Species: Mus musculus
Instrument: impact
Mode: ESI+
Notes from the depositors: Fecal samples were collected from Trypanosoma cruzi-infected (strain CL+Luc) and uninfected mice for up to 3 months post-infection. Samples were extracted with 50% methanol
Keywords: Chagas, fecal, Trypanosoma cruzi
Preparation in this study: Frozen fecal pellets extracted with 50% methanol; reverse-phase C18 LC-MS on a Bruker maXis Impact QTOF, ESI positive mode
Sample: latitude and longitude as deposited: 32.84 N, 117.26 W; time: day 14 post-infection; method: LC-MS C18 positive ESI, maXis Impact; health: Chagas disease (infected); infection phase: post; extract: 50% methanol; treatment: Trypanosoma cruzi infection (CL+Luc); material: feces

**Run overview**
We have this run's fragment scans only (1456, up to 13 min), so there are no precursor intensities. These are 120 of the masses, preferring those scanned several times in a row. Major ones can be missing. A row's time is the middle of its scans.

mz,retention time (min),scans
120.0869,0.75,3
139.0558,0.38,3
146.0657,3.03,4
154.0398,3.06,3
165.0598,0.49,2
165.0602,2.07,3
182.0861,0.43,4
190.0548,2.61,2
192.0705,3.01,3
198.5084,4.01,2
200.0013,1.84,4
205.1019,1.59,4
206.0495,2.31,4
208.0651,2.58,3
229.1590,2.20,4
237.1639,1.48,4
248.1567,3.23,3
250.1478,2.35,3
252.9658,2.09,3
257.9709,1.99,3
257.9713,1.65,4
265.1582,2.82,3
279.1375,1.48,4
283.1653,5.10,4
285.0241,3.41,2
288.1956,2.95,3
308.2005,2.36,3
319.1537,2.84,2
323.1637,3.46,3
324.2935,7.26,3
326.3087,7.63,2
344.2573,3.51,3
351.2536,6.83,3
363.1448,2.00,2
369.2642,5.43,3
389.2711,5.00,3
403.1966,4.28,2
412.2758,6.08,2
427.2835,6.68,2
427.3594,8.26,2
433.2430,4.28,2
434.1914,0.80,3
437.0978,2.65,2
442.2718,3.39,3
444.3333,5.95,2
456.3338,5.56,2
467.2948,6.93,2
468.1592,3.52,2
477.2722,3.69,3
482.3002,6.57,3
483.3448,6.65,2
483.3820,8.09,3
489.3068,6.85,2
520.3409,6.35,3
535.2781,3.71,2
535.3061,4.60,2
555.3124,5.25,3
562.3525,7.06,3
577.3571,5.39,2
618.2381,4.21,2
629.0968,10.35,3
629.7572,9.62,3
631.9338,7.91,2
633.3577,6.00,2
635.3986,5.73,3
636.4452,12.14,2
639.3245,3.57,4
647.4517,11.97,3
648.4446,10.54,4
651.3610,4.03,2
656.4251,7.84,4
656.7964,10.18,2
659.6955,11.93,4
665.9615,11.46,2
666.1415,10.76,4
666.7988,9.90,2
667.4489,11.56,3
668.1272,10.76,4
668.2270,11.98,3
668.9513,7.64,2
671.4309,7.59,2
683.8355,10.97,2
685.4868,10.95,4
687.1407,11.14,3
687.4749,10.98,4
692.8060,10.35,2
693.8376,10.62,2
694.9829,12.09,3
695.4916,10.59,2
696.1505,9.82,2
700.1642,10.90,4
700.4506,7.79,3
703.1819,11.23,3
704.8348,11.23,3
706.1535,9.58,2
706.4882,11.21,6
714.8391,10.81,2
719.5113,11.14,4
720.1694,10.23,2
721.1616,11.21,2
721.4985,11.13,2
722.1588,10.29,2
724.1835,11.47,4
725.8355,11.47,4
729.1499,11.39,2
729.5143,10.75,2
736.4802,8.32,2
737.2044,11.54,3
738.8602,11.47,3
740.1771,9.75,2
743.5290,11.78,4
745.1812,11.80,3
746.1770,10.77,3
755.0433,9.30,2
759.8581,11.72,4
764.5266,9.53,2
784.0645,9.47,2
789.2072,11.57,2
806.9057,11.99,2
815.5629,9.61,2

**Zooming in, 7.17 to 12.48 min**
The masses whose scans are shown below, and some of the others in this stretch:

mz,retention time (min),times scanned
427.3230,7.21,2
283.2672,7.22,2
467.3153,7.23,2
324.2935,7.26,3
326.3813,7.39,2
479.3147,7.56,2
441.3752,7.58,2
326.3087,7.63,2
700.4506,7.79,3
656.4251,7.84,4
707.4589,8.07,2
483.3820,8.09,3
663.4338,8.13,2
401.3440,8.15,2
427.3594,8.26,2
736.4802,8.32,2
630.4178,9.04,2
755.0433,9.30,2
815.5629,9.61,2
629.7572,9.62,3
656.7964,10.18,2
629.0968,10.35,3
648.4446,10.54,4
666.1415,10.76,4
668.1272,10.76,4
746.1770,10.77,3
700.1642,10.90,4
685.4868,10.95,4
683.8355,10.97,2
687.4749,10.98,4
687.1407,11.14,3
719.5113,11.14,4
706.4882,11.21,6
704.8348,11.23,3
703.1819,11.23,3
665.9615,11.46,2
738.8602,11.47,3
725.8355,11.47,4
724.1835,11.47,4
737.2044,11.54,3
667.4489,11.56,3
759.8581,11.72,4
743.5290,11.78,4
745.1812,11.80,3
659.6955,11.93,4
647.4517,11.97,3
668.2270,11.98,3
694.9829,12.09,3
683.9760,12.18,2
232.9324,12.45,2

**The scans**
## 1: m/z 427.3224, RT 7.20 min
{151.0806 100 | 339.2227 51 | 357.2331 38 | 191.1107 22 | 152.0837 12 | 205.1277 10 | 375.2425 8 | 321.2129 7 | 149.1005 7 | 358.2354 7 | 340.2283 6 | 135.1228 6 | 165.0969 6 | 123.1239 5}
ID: Ion formula probably C28H43O3+. Much of the strong signal is not assigned to this ion.

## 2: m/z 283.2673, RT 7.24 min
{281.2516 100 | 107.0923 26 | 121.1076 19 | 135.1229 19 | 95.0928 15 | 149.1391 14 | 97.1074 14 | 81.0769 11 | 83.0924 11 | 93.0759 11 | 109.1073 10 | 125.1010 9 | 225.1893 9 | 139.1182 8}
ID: Ion formula probably C18H35O2+. Much of the strong signal is not assigned to this ion.

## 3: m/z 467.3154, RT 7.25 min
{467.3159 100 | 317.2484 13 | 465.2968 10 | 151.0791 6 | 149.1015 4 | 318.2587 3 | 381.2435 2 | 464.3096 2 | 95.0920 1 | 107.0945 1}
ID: Ion formula probably C28H44NaO4+. This scan alone may not settle the call.

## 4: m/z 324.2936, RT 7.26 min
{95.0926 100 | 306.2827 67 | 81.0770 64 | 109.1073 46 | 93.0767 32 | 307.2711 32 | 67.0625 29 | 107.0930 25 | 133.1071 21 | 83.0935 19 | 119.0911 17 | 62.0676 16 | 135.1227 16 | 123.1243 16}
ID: Ion formula probably C20H38NO2+. This scan alone may not settle the call.

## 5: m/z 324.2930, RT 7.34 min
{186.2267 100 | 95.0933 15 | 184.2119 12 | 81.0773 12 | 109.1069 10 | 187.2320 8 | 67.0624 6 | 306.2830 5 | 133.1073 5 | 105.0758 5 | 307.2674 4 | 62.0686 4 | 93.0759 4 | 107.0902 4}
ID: The ion is C20H38NO2+. Much of the strong signal is not assigned to this ion.

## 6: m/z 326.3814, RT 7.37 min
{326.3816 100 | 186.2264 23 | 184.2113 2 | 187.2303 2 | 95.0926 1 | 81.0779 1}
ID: Ion formula probably C22H48N+. This scan alone may not settle the call.

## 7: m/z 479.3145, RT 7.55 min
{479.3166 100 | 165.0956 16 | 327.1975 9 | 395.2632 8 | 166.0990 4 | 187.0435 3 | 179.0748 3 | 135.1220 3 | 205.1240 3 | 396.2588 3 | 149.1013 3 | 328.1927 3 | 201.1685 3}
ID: Ion C29H44NaO4+, likely [M+Na]+ of C29H44O4; structure open.

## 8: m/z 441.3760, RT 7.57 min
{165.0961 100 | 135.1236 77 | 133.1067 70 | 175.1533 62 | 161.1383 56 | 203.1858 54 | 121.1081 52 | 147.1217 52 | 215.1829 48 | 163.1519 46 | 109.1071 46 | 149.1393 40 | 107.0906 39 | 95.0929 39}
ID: [M+H]+ of C30H48O2; best candidate, uncertain: Soyaspongenol C, CC1(C)C=CC2(C)CCC3(C)C(=CCC4C5(C)CCC(O)C(C)(CO)C5CCC43C)C2C1. Much of the strong signal is not assigned to this ion.

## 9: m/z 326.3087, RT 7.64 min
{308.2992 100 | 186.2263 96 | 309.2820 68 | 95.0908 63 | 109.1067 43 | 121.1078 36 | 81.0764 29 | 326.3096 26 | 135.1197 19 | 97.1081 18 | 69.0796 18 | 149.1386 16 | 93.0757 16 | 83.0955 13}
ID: Ion formula probably C20H40NO2+.

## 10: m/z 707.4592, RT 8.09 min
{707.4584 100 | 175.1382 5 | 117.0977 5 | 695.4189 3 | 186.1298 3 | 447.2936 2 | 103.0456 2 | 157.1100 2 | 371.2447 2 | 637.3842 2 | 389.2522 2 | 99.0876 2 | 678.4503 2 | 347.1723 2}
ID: Ion formula probably C34H68NaO13+. This scan alone may not settle the call.

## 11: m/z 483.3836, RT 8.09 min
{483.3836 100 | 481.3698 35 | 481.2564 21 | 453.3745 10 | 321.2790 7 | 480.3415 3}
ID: Ion formula probably C30H52NaO3+. This scan alone may not settle the call.

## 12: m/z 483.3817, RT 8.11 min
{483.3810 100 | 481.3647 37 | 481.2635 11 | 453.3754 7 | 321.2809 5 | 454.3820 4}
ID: Ion formula probably C30H52NaO3+. This scan alone may not settle the call.

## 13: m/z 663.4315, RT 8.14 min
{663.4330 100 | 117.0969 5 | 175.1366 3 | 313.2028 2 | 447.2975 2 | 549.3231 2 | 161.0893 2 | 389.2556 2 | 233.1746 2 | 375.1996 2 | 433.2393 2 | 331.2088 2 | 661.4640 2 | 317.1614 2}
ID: No formula scored well. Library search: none.

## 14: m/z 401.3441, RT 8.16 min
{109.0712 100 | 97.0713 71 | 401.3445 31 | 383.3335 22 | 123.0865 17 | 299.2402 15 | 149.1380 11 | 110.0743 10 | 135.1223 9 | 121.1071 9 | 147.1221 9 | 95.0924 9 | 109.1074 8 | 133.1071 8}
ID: Ion C27H45O2+, likely [M+H]+ of C27H44O2; structure open. Much of the strong signal is not assigned to this ion.

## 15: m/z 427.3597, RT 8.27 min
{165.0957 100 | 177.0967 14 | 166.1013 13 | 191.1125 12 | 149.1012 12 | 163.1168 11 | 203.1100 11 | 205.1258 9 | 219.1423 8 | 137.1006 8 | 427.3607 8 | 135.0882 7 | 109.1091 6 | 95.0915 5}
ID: Ion formula probably C29H47O2+. This scan alone may not settle the call. Much of the strong signal is not assigned to this ion.

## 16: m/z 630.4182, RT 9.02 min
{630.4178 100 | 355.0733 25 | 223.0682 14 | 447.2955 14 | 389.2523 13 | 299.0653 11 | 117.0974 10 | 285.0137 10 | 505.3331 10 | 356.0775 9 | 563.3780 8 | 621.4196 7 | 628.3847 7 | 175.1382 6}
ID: Likely siloxane background ion. This scan alone may not settle the call.

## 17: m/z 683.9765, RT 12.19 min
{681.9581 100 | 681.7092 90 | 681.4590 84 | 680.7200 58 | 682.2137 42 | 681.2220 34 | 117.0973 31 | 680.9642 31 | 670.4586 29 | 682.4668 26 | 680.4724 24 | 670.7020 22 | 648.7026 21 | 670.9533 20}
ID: No formula scored well. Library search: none.

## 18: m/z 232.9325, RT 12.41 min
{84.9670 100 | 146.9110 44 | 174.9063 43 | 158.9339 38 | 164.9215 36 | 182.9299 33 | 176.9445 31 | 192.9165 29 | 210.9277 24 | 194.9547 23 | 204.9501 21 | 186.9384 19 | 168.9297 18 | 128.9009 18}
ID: Likely inorganic or metal-containing ion.

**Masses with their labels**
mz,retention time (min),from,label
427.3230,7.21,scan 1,tentatively C28H43O3+ (the spectrum may be mixed)
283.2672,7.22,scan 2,tentatively C18H35O2+ (the spectrum may be mixed)
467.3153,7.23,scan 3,tentatively C28H44NaO4+
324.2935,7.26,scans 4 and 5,tentatively C20H38NO2+
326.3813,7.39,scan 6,tentatively C22H48N+
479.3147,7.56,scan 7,probably C29H44O4 [M+Na]+
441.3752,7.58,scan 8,"tentatively Soyaspongenol C, C30H48O2 [M+H]+ (the spectrum may be mixed)"
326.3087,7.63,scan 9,tentatively C20H40NO2+
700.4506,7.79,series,"likely an ethoxylated polymer, one of a series 44.026 Da apart in neutral mass"
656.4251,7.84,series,"likely an ethoxylated polymer, one of a series 44.026 Da apart in neutral mass"
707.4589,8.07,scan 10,"tentatively C34H68NaO13+, in a PEG-type series, so probably a contaminant"
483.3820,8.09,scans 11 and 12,tentatively C30H52NaO3+
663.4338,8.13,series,"likely an ethoxylated polymer, one of a series 44.026 Da apart in neutral mass"
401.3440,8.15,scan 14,probably C27H44O2 [M+H]+ (the spectrum may be mixed)
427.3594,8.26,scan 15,tentatively C29H47O2+ (the spectrum may be mixed)
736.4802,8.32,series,"likely an ethoxylated polymer, one of a series 44.026 Da apart in neutral mass"
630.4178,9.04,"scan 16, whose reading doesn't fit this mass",unknown
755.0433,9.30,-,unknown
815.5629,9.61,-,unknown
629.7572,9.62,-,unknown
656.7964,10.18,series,"likely an ethoxylated polymer, one of a series 44.026 Da apart in neutral mass"
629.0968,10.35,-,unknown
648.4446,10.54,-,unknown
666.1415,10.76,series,"likely an ethoxylated polymer, one of a series 44.026 Da apart in neutral mass"
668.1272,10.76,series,"likely an ethoxylated polymer, one of a series 44.026 Da apart in neutral mass"
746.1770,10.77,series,"likely an ethoxylated polymer, one of a series 44.026 Da apart in neutral mass"
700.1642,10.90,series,"likely an ethoxylated polymer, one of a series 44.026 Da apart in neutral mass"
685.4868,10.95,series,"likely an ethoxylated polymer, one of a series 44.026 Da apart in neutral mass"
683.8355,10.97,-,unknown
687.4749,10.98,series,"likely an ethoxylated polymer, one of a series 44.026 Da apart in neutral mass"
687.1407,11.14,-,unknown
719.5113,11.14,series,"likely an ethoxylated polymer, one of a series 44.026 Da apart in neutral mass"
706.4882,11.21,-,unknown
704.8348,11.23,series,"likely an ethoxylated polymer, one of a series 44.026 Da apart in neutral mass"
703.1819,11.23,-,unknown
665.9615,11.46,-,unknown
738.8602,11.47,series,"likely an ethoxylated polymer, one of a series 44.026 Da apart in neutral mass"
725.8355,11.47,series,"likely an ethoxylated polymer, one of a series 44.026 Da apart in neutral mass"
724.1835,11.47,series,"likely an ethoxylated polymer, one of a series 44.026 Da apart in neutral mass"
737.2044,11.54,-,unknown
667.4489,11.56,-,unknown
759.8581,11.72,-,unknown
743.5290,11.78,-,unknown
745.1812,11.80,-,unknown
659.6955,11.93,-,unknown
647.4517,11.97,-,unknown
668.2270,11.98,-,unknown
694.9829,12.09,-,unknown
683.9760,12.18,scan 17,unknown
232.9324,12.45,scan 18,probably an inorganic or metal-containing ion